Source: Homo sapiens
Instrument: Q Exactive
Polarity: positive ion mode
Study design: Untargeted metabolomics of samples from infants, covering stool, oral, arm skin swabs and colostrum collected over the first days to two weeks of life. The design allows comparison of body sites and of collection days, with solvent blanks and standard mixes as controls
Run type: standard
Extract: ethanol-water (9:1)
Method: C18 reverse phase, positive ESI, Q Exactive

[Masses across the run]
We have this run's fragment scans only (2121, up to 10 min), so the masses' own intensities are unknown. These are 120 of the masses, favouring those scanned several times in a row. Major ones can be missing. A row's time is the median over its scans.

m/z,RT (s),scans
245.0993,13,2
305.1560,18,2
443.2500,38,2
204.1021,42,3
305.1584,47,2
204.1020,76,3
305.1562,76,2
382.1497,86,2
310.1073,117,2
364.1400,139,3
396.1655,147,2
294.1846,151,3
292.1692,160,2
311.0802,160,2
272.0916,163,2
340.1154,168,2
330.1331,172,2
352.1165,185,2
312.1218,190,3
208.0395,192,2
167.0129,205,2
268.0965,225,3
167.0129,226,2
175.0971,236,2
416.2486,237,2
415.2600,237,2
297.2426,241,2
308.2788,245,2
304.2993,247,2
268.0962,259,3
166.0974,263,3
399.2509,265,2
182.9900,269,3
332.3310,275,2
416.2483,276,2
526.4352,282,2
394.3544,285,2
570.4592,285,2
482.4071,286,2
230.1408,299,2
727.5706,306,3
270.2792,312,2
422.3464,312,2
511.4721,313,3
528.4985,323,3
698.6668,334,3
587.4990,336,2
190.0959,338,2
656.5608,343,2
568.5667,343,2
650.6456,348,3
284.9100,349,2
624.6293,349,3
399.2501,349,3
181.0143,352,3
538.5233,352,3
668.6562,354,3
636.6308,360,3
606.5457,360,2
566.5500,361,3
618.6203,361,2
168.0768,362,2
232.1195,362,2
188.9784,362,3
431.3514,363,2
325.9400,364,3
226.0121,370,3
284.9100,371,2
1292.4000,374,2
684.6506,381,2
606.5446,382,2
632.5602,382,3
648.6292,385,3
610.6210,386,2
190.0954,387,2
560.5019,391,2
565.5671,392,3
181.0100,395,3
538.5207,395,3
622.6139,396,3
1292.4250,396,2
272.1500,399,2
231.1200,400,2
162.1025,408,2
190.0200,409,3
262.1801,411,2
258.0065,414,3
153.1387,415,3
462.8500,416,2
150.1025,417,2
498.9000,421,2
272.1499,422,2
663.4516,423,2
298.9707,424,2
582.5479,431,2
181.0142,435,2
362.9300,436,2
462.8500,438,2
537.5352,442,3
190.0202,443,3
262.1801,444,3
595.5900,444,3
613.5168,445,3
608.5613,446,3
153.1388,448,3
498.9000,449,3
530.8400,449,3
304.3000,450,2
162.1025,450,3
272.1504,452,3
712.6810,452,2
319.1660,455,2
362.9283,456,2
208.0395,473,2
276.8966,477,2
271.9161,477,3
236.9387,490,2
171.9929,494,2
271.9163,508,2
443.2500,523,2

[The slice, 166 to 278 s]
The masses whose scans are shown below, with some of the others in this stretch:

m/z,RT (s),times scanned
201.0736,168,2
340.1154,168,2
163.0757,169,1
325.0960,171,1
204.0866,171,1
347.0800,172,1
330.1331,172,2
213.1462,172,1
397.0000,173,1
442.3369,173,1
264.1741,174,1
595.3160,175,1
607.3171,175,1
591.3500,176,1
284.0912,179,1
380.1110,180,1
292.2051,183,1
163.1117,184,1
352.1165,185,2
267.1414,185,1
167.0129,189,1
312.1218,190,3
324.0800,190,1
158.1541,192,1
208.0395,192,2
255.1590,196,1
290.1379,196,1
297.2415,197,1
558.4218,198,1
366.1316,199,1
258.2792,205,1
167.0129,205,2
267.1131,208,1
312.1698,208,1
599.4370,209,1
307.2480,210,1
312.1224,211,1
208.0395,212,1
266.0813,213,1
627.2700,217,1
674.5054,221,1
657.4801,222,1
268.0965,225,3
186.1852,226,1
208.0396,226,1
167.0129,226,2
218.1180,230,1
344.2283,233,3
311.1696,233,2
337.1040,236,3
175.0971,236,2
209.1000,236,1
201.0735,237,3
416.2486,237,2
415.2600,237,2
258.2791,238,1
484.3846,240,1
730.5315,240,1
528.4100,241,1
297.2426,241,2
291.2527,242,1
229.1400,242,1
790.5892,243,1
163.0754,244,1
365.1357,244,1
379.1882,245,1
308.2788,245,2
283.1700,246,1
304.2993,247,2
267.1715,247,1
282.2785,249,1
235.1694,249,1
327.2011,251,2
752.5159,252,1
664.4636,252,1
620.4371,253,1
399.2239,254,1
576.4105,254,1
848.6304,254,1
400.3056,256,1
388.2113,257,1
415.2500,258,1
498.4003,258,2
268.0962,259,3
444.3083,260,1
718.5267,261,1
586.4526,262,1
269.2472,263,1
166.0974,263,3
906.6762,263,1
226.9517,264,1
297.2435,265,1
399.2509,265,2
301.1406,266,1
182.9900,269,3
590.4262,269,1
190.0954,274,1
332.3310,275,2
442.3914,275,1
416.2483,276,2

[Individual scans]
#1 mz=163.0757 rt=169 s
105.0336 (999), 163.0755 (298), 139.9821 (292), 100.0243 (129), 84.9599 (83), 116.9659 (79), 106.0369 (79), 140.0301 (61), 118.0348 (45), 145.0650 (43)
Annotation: The ion is C10H11O2+. A better scan would help confirm this. Estimated probability 0.96.
Fragment ions:
- 105.0336: C7H5O+ (C3H6O lost)
- 145.0650: C10H9O+ (H2O lost)
- 163.0755: C10H11O2+ (precursor)

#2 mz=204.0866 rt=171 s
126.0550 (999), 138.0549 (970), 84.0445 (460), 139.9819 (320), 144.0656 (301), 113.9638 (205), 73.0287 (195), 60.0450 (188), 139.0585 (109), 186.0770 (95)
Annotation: [M+H-H2O]+ of C8H15NO6; a weak lead is N-acetylglucosamine, CC(=O)NC1C(O)OC(CO)C(O)C1O or something close to it. Estimated probability 0.65. Likely class: Organooxygen compounds.
Fragment ions:
- 60.0450: C2H6NO+ (C6H8O4 lost)
- 73.0287: C3H5O2+ (C5H9NO3 lost)
- 84.0445: C4H6NO+ (C4H8O4 lost)
- 126.0550: C6H8NO2+ (C2H6O3 lost)
- 138.0549: C7H8NO2+
- 144.0656: C6H10NO3+ (C2H4O2 lost)
- 186.0770: C8H12NO4+ (H2O lost)
Structure candidates for C8H15NO6 [M+H-H2O]+, most likely first:
- N-acetylglucosamine, CC(=O)NC1C(O)OC(CO)C(O)C1O 0.26
- N-Acetyl-D-Mannosamine, CC(=O)NC(C=O)C(O)C(O)C(O)CO 0.06
- something else 0.68

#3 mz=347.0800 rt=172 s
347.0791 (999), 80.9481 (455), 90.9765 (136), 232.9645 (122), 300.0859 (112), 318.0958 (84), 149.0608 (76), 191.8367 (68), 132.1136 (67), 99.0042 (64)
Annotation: By mass alone: 132.1136 C5H14N3O+. Formula: undetermined. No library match.

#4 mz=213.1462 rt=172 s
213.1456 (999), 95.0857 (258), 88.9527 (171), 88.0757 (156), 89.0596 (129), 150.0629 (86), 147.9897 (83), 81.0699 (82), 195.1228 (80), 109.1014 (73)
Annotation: Best ion formula, uncertain: C10H22NaO3+. Another ion of the same compound would help confirm this.

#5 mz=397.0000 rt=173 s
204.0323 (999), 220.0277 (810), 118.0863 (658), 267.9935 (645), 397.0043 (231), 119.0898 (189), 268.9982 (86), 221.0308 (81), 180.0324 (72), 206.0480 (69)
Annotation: By mass alone: 118.0863 C5H12NO2+. Formula: undetermined. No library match.

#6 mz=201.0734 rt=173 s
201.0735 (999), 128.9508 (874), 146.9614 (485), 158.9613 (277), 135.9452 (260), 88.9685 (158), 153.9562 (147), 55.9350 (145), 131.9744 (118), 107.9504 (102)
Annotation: Likely inorganic or metal-containing ion. Estimated probability 0.80.

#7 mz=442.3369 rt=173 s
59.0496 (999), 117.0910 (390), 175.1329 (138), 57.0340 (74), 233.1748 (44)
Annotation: Likely PPG (7), CC(O)COC(C)COC(C)COC(C)COC(C)COC(C)COC(C)CO (C21H44O8, [M+NH4]+). Estimated probability 0.86. Likely class: Organooxygen compounds.
Fragment ions:
- 57.0340: C3H5O+
- 59.0496: C3H7O+
- 117.0910: C6H13O2+
- 175.1329: C9H19O3+
- 233.1748: C12H25O4+
Structure candidates for C21H44O8 [M+NH4]+, most likely first:
- PPG (7), CC(O)COC(C)COC(C)COC(C)COC(C)COC(C)COC(C)CO 0.86
- CC(O)COCC(C)OCC(C)OCC(C)OCC(C)OCC(C)OCC(C)O 0.03
- something else 0.11

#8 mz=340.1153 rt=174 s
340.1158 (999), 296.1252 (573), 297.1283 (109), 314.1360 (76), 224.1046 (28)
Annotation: C17H19NNaO5+; most likely C17H19NO5 as [M+Na]+. No structure assigned. Another ion of the same compound would help confirm this. Estimated probability 0.74.
Fragment ions:
- 224.1046: C13H15NNaO+ (C4H4O4 lost)
- 296.1252: C16H19NNaO3+ (CO2 lost)
- 340.1158: C17H19NNaO5+ (precursor)

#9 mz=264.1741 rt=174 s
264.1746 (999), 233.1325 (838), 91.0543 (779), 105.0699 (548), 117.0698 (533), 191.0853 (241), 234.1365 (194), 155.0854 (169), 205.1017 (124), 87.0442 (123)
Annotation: Likely Nortriptyline, CNCCC=C1c2ccccc2CCc2ccccc21 (C19H21N, [M+H]+). Estimated probability 0.74. Likely class: Dibenzocycloheptenes.
Fragment ions:
- 91.0543: C7H7+ benzyl/tropylium
- 105.0699: C8H9+ (C11H13N lost)
- 117.0698: C9H9+ (C10H13N lost)
- 155.0854: C12H11+ (C7H11N lost)
- 191.0853: C15H11+ (C4H11N lost)
- 205.1017: C16H13+ (C3H9N lost)
- 233.1325: C18H17+ (CH5N lost)
- 264.1746: C19H22N+ (precursor)
Structure candidates for C19H21N [M+H]+, most likely first:
- Nortriptyline, CNCCC=C1c2ccccc2CCc2ccccc21 0.74
- something else 0.26

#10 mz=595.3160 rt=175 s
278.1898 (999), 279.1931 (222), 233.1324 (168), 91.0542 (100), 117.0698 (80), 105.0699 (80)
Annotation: By mass alone: 117.0698 C9H9+, 105.0699 C8H9+, 91.0542 C7H7+. Formula: undetermined. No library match.

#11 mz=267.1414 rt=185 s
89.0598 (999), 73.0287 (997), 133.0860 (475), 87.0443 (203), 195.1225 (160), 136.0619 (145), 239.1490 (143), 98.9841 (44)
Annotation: Best ion formula, uncertain: C11H23O7+. A better scan would help confirm this. Estimated probability 0.55.
Fragment ions:
- 73.0287: C3H5O2+ (C8H18O5 lost)
- 87.0443: C4H7O2+ (C7H16O5 lost)
- 89.0598: C4H9O2+ (C7H14O5 lost)
- 133.0860: C6H13O3+ (C5H10O4 lost)
- 195.1225: C8H19O5+ (C3H4O2 lost)
- 239.1490: C10H23O6+ (CO lost)
Structure candidates for C11H22O7 [M+H]+, most likely first:
- O=COCCOCCOCCOCCOCCO (in silico) 0.10
- something else 0.90

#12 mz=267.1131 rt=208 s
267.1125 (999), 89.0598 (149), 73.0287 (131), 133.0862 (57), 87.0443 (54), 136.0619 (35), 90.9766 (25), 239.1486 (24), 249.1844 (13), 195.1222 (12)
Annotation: By mass alone: 89.0598 C4H9O2+, 87.0443 C4H7O2+, 73.0287 C3H5O2+. Formula: undetermined. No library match.

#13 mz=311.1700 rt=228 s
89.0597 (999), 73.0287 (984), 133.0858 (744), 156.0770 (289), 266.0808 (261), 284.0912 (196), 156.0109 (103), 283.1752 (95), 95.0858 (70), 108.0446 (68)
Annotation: [M+H]+ of C13H26O8; a weak lead is O=COCCOCCOCCOCCOCCOCCO or something close to it. Estimated probability 0.52. Likely class: Carboxylic acids and derivatives.
Fragment ions:
- 73.0287: C3H5O2+
- 89.0597: C4H9O2+
- 95.0858: C7H11+
- 133.0858: C6H13O3+ (C7H14O5 lost)
- 283.1752: C12H27O7+ (CO lost)
Structure candidates for C13H26O8 [M+H]+, most likely first:
- O=COCCOCCOCCOCCOCCOCCO 0.40
- O=C(O)CCOCCOCCOCCOCCOCCO 0.03
- something else 0.57

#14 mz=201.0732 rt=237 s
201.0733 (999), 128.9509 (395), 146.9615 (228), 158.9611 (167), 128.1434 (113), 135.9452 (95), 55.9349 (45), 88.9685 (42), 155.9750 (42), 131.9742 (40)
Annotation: Likely inorganic or metal-containing ion. Estimated probability 0.80.

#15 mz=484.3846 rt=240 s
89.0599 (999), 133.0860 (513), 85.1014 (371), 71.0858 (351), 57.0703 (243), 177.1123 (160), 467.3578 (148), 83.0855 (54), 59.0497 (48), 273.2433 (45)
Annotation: [M+NH4]+ of C24H50O8; a weak lead is CCCCCCCCCCOCCOCCOCCOCCOCCOCCOCCO or something close to it. Estimated probability 0.66. Likely class: Organooxygen compounds.
Fragment ions:
- 57.0703: C4H9+
- 59.0497: C3H7O+
- 71.0858: C5H11+
- 83.0855: C6H11+
- 85.1014: C6H13+
- 89.0599: C4H9O2+
- 133.0860: C6H13O3+
- 177.1123: C8H17O4+
- 467.3578: C24H51O8+ (NH3 lost)

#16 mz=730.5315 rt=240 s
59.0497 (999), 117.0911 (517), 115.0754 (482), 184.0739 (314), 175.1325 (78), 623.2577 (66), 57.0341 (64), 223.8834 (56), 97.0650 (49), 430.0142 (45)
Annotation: By mass alone: 59.0497 C3H7O+, 57.0341 C3H5O+. Formula: undetermined. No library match.

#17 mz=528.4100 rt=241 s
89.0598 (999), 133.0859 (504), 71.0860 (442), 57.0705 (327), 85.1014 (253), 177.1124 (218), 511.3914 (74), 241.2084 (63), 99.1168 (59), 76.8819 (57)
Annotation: [M+NH4]+ of C26H54O9; a weak lead is CCCCCCCCCCOCCOCCOCCOCCOCCOCCOCCOCCO or something close to it. Estimated probability 0.70. Likely class: Organooxygen compounds.
Fragment ions:
- 57.0705: C4H9+
- 71.0860: C5H11+
- 85.1014: C6H13+
- 89.0598: C4H9O2+
- 99.1168: C7H15+
- 133.0859: C6H13O3+
- 177.1124: C8H17O4+

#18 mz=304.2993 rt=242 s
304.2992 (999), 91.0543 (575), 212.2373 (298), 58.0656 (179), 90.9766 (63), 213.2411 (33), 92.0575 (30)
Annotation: [M]+ of C21H38N; a weak lead is Benzododecinium, CCCCCCCCCCCC[N+](C)(C)Cc1ccccc1 or something close to it. Estimated probability 0.54. Likely class: Benzene and substituted derivatives.
Fragment ions:
- 58.0656: C3H8N+
- 91.0543: C7H7+
- 212.2373: C14H30N+ (C7H8 lost)
- 304.2992: C21H38N+ (precursor)

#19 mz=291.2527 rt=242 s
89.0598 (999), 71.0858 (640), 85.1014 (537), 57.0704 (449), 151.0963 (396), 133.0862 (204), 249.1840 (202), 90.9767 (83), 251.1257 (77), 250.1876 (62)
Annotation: Likely 2-[2-(2-decoxyethoxy)ethoxy]ethanol, CCCCCCCCCCOCCOCCOCCO or a close isomer (C16H34O4, [M+H]+). Estimated probability 0.71. Likely class: Organooxygen compounds.
Fragment ions:
- 57.0704: C4H9+
- 71.0858: C5H11+
- 85.1014: C6H13+
- 151.0963: C6H15O4+ (C10H20 lost)

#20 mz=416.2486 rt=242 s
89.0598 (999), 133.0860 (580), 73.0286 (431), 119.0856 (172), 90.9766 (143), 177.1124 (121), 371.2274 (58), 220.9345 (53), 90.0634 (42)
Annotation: C17H38NO10+; most likely C17H34O10 as [M+NH4]+. No structure assigned. Estimated probability 0.88. Likely class: Carboxylic acids and derivatives.
Fragment ions:
- 73.0286: C3H5O2+
- 89.0598: C4H9O2+
- 119.0856: C9H11+
- 133.0860: C6H13O3+
- 177.1124: C8H17O4+
- 371.2274: C16H35O9+ (CH3NO lost)
Structure candidates for C17H34O10 [M+NH4]+, most likely first:
- O=COCCOCCOCCOCCOCCOCCOCCOCCO (in silico) 0.21
- something else 0.79

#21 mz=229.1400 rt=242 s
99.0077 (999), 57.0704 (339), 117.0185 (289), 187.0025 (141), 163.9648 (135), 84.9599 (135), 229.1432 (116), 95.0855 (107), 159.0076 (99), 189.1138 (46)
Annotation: By mass alone: 57.0704 C4H9+. Formula: undetermined. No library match.

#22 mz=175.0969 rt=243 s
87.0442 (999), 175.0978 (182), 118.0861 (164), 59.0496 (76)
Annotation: Best ion formula, uncertain: C8H15O4+. Another ion of the same compound would help confirm this. Estimated probability 0.65.
Fragment ions:
- 59.0496: C3H7O+ (C5H8O3 lost)
- 87.0442: C4H7O2+ (C4H8O2 lost)
- 175.0978: C8H15O4+ (precursor)

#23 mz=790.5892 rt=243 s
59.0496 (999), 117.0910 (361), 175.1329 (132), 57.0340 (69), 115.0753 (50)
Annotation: Likely CC(O)COC(C)COC(C)COC(C)COC(C)COC(C)COC(C)COC(C)COC(C)COC(C)COC(C)COC(C)COC(C)CO (C39H80O14, [M+NH4]+). Estimated probability 0.77. Likely class: Organooxygen compounds.
Fragment ions:
- 57.0340: C3H5O+
- 59.0496: C3H7O+
- 115.0753: C6H11O2+
- 117.0910: C6H13O2+
- 175.1329: C9H19O3+
Structure candidates for C39H80O14 [M+NH4]+, most likely first:
- CC(O)COC(C)COC(C)COC(C)COC(C)COC(C)COC(C)COC(C)COC(C)COC(C)COC(C)COC(C)COC(C)CO 0.77
- something else 0.23

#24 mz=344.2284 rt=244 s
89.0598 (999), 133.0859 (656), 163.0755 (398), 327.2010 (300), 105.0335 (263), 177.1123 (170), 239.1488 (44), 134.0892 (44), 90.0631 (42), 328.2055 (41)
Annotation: Likely heptaethylene glycol, OCCOCCOCCOCCOCCOCCOCCO (C14H30O8, [M+NH4]+). Estimated probability 0.88. Likely class: Organooxygen compounds.
Fragment ions:
- 89.0598: C4H9O2+
- 105.0335: C7H5O+
- 133.0859: C6H13O3+
- 163.0755: C10H11O2+
- 177.1123: C8H17O4+
- 239.1488: C10H23O6+ (C4H11NO2 lost)
- 327.2010: C14H31O8+ (NH3 lost)
Structure candidates for C14H30O8 [M+NH4]+, most likely first:
- heptaethylene glycol, OCCOCCOCCOCCOCCOCCOCCO 0.88
- something else 0.12

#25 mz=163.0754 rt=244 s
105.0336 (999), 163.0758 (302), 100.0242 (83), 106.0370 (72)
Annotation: C10H11O2+; most likely C10H10O2 as [M+H]+. No structure assigned. A better scan would help confirm this. Estimated probability 0.86.
Fragment ions:
- 105.0336: C7H5O+ (C3H6O lost)
- 163.0758: C10H11O2+ (precursor)
Structure candidates for C10H10O2 [M+H]+, most likely first:
- Benzoylacetone, CC(=O)CC(=O)c1ccccc1 0.31
- Allyl benzoate, C=CCOC(=O)c1ccccc1 0.18
- 1-(7-methoxycyclohepta-1,3,4,6-tetraen-1-yl)ethanone, COC1=CC=C=CC=C1C(C)=O 0.09
- something else 0.42

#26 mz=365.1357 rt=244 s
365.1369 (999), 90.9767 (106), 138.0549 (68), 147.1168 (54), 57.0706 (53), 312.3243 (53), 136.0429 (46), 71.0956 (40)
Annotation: The ion is C20H22NaO5+. Another ion of the same compound would help confirm this.

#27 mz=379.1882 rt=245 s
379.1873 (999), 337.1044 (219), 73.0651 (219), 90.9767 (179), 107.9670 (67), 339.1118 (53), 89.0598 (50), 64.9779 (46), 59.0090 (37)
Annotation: Best ion formula, uncertain: C19H32KO5+. Another ion of the same compound would help confirm this.

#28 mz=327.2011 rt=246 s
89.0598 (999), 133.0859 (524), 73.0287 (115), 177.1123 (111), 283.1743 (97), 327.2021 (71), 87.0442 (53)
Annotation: [M+H]+ of C14H30O8; best candidate, uncertain: heptaethylene glycol, OCCOCCOCCOCCOCCOCCOCCO. Estimated probability 0.59. Likely class: Organooxygen compounds.
Fragment ions:
- 73.0287: C3H5O2+
- 87.0442: C4H7O2+
- 89.0598: C4H9O2+
- 133.0859: C6H13O3+ (C8H18O5 lost)
- 177.1123: C8H17O4+ (C6H14O4 lost)
- 283.1743: C12H27O7+ (C2H4O lost)
- 327.2021: C14H31O8+ (precursor)
Structure candidates for C14H30O8 [M+H]+, most likely first:
- heptaethylene glycol, OCCOCCOCCOCCOCCOCCOCCO 0.59
- something else 0.41

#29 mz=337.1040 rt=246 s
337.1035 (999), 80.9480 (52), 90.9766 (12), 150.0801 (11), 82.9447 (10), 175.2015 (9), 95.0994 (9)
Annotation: Best ion formula, uncertain: C18H18NaO5+. A better scan would help confirm this.

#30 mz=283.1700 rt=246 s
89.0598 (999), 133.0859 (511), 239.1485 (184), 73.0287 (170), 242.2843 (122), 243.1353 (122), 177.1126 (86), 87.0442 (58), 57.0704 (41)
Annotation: By mass alone: 89.0598 C4H9O2+, 87.0442 C4H7O2+, 73.0287 C3H5O2+. Formula: undetermined. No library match.

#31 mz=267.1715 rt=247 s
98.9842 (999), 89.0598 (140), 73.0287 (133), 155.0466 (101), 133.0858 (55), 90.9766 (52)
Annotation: By mass alone: 89.0598 C4H9O2+, 73.0287 C3H5O2+. Formula candidates: C12H28O4P+, score 0.49; C14H28KO2+, score 0.14. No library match.

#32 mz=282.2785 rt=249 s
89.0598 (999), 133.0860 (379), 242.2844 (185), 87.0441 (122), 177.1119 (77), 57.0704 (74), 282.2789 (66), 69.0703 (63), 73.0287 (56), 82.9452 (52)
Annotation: Best ion formula, uncertain: C18H36NO+. A better scan would help confirm this. Some main peaks are unassigned, so the spectrum may be mixed.

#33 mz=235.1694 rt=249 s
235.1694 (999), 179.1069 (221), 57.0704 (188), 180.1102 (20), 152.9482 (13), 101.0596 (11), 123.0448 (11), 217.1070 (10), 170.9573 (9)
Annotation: Likely 3,5-Ditert-butyl-4-hydroxybenzaldehyde, CC(C)(C)c1cc(C=O)cc(C(C)(C)C)c1O (C15H22O2, [M+H]+). Estimated probability 0.87.
Fragment ions:
- 57.0704: C4H9+ (C11H14O2 lost)
- 101.0596: C5H9O2+ (C10H14 lost)
- 123.0448: C7H7O2+ (C8H16 lost)
- 179.1069: C11H15O2+ (C4H8 lost)
- 235.1694: C15H23O2+ (precursor)
Structure candidates for C15H22O2 [M+H]+, most likely first:
- 3,5-Ditert-butyl-4-hydroxybenzaldehyde, CC(C)(C)c1cc(C=O)cc(C(C)(C)C)c1O 0.87
- 3,5-Di-tert-butylsalicylaldehyde, CC(C)(C)c1cc(C=O)c(O)c(C(C)(C)C)c1 0.06
- something else 0.07

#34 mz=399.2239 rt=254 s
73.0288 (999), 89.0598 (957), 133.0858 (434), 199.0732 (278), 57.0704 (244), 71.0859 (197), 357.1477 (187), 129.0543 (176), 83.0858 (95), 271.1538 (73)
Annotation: C17H35O10+; most likely C17H34O10 as [M+H]+. No structure assigned. A better scan would help confirm this. Estimated probability 0.76.
Fragment ions:
- 57.0704: C4H9+
- 71.0859: C5H11+
- 73.0288: C3H5O2+
- 83.0858: C6H11+
- 89.0598: C4H9O2+
- 129.0543: C6H9O3+
- 133.0858: C6H13O3+
- 271.1538: C14H23O5+
Structure candidates for C17H34O10 [M+H]+, most likely first:
- O=COCCOCCOCCOCCOCCOCCOCCOCCO (in silico) 0.12
- O=C(O)CCOCCOCCOCCOCCOCCOCCOCCO 0.11
- something else 0.77

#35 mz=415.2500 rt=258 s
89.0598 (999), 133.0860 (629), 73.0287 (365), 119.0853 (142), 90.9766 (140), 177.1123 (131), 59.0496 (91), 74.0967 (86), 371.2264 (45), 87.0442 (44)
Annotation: By mass alone: 119.0853 C9H11+, 89.0598 C4H9O2+, 74.0967 C4H12N+, 73.0287 C3H5O2+, 59.0496 C3H7O+. Formula: undetermined. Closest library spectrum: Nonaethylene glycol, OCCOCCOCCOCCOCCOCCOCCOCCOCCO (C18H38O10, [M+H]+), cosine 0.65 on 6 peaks; too weak to name it.

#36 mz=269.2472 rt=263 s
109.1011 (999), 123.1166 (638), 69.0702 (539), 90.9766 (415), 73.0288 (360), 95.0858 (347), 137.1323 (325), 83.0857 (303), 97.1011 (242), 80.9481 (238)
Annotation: C17H33O2+; most likely C17H32O2 as [M+H]+. No structure assigned. Estimated probability 0.80.
Fragment ions:
- 69.0702: C5H9+
- 73.0288: C3H5O2+ (C14H28 lost)
- 83.0857: C6H11+ (C11H22O2 lost)
- 95.0858: C7H11+ (C10H22O2 lost)
- 97.1011: C7H13+ (C10H20O2 lost)
- 109.1011: C8H13+ (C9H20O2 lost)
- 123.1166: C9H15+ (C8H18O2 lost)
- 137.1323: C10H17+ (C7H16O2 lost)

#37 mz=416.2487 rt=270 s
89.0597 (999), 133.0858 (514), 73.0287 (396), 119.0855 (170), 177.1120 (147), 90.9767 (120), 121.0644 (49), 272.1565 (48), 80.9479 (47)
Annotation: C17H38NO10+; most likely C17H34O10 as [M+NH4]+. No structure assigned. Estimated probability 0.88. Likely class: Carboxylic acids and derivatives.
Fragment ions:
- 73.0287: C3H5O2+
- 89.0597: C4H9O2+
- 119.0855: C9H11+
- 121.0644: C8H9O+
- 133.0858: C6H13O3+
- 177.1120: C8H17O4+
Structure candidates for C17H34O10 [M+NH4]+, most likely first:
- O=COCCOCCOCCOCCOCCOCCOCCOCCO (in silico) 0.21
- something else 0.79

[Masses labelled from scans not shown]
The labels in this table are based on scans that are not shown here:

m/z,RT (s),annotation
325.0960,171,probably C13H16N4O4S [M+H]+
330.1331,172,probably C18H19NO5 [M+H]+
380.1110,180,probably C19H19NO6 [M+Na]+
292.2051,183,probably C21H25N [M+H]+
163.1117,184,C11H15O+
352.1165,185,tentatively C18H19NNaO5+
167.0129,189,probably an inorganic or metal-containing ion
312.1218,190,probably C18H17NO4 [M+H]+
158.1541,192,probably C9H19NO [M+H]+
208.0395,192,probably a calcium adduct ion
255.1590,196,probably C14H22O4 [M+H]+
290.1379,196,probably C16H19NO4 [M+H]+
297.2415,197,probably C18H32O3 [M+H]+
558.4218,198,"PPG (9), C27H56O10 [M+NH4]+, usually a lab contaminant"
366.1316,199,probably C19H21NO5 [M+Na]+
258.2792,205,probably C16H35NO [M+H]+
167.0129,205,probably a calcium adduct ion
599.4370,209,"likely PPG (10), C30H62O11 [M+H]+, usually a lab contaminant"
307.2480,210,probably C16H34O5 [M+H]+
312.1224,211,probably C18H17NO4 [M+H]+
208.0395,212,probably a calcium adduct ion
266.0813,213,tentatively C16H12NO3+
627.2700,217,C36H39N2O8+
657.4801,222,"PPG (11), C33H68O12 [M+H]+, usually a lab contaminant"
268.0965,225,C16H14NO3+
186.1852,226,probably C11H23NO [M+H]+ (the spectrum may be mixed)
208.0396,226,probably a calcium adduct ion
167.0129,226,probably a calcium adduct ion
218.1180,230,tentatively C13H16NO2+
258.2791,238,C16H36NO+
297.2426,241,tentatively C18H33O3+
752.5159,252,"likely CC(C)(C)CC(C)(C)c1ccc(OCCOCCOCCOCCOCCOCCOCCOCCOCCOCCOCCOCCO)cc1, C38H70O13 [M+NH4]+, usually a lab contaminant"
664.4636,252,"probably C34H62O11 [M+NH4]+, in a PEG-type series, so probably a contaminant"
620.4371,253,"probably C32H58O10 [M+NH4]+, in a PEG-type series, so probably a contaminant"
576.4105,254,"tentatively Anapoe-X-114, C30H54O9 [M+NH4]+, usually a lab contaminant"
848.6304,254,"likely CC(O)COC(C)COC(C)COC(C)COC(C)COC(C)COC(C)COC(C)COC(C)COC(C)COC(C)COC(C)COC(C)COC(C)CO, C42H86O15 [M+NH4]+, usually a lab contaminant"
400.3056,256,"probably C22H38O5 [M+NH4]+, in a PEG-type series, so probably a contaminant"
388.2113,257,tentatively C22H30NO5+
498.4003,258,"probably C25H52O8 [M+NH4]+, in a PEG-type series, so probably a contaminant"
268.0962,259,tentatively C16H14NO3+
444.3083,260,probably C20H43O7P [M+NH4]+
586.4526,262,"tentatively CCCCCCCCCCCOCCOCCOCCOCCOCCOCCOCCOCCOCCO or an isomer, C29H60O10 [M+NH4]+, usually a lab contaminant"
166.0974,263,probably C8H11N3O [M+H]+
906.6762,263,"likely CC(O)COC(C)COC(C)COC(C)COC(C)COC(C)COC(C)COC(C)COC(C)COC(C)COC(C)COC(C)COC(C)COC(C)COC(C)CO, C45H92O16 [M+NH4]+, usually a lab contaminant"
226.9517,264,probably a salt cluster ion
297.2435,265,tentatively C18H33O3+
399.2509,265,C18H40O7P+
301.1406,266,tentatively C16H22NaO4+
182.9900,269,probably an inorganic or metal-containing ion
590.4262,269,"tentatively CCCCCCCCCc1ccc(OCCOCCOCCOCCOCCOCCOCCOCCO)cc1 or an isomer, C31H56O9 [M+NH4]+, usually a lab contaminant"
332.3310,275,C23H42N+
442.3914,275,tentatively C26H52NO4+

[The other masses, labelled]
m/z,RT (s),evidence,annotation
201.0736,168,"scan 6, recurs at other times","probably an inorganic or metal-containing ion (perhaps background, or a peak's tail)"
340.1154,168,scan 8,probably C17H19NO5 [M+Na]+
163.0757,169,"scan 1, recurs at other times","probably C10H11O2+ (perhaps background, or a peak's tail)"
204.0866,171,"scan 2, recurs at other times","tentatively N-acetylglucosamine or an isomer, C8H15NO6 [M+H-H2O]+ (perhaps background, or a peak's tail)"
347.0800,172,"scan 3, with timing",probably [M+Na]+ of the molecule that gives 325.0960 (C13H16N4O4S)
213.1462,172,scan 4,tentatively C10H22NaO3+
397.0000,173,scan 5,unlabelled
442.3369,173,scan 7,"likely PPG (7), C21H44O8 [M+NH4]+, usually a lab contaminant"
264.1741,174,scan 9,"likely Nortriptyline, C19H21N [M+H]+"
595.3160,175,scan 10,unlabelled
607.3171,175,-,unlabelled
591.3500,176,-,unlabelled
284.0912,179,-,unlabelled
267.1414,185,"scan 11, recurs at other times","tentatively C11H23O7+ (perhaps background, or a peak's tail)"
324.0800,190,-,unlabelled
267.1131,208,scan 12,unlabelled
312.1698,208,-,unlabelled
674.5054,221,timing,"probably [M+NH4]+ of the molecule that gives 657.4801 (PPG (11)), usually a lab contaminant"
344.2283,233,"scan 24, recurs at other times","likely heptaethylene glycol, C14H30O8 [M+NH4]+, usually a lab contaminant (perhaps background, or a peak's tail)"
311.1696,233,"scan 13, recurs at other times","tentatively O=COCCOCCOCCOCCOCCOCCO or an isomer, C13H26O8 [M+H]+, usually a lab contaminant (perhaps background, or a peak's tail)"
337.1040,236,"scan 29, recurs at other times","tentatively C18H18NaO5+ (perhaps background, or a peak's tail)"
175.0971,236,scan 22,tentatively C8H15O4+
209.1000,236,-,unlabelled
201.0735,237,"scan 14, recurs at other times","probably an inorganic or metal-containing ion (perhaps background, or a peak's tail)"
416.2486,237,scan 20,probably C17H34O10 [M+NH4]+
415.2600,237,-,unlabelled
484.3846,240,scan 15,"tentatively CCCCCCCCCCOCCOCCOCCOCCOCCOCCOCCO or an isomer, C24H50O8 [M+NH4]+, usually a lab contaminant"
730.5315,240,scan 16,unlabelled
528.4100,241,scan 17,"tentatively CCCCCCCCCCOCCOCCOCCOCCOCCOCCOCCOCCO or an isomer, C26H54O9 [M+NH4]+, usually a lab contaminant"
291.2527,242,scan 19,"likely 2-[2-(2-decoxyethoxy)ethoxy]ethanol or an isomer, C16H34O4 [M+H]+, usually a lab contaminant"
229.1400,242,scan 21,unlabelled
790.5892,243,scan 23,"likely CC(O)COC(C)COC(C)COC(C)COC(C)COC(C)COC(C)COC(C)COC(C)COC(C)COC(C)COC(C)COC(C)CO, C39H80O14 [M+NH4]+, usually a lab contaminant"
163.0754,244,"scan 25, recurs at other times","probably C10H10O2 [M+H]+ (perhaps background, or a peak's tail)"
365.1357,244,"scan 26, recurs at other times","probably C20H22NaO5+ (perhaps background, or a peak's tail)"
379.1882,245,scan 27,tentatively C19H32KO5+
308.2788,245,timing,"probably [M+NH4]+ of the molecule that gives 291.2527 (likely 2-[2-(2-decoxyethoxy)ethoxy]ethanol or an isomer), usually a lab contaminant"
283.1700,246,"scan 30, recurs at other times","unlabelled (perhaps background, or a peak's tail)"
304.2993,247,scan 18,"tentatively Benzododecinium or an isomer, C21H38N [M]+, usually a lab contaminant"
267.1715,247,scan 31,unlabelled
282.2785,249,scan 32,tentatively C18H36NO+ (the spectrum may be mixed)
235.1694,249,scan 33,"likely 3,5-Ditert-butyl-4-hydroxybenzaldehyde, C15H22O2 [M+H]+, usually a lab contaminant"
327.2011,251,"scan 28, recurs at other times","tentatively heptaethylene glycol, C14H30O8 [M+H]+, usually a lab contaminant (perhaps background, or a peak's tail)"
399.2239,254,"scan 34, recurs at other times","probably C17H34O10 [M+H]+ (perhaps background, or a peak's tail)"
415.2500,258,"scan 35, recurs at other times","unlabelled (perhaps background, or a peak's tail)"
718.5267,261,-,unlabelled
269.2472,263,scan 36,probably C17H32O2 [M+H]+
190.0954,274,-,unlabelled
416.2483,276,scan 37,probably C17H34O10 [M+NH4]+

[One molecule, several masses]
- At 171 s, 2 masses probably come from one molecule, C13H16N4O4S: 325.0960 [M+H]+ and 347.0800 [M+Na]+.
- At 222 s, 2 masses probably come from one molecule, PPG (11) (C33H68O12), usually a lab contaminant: 657.4801 [M+H]+ and 674.5054 [M+NH4]+.
- At 242 s, 2 masses probably come from one molecule, likely 2-[2-(2-decoxyethoxy)ethoxy]ethanol or an isomer (C16H34O4), usually a lab contaminant: 291.2527 [M+H]+ and 308.2788 [M+NH4]+.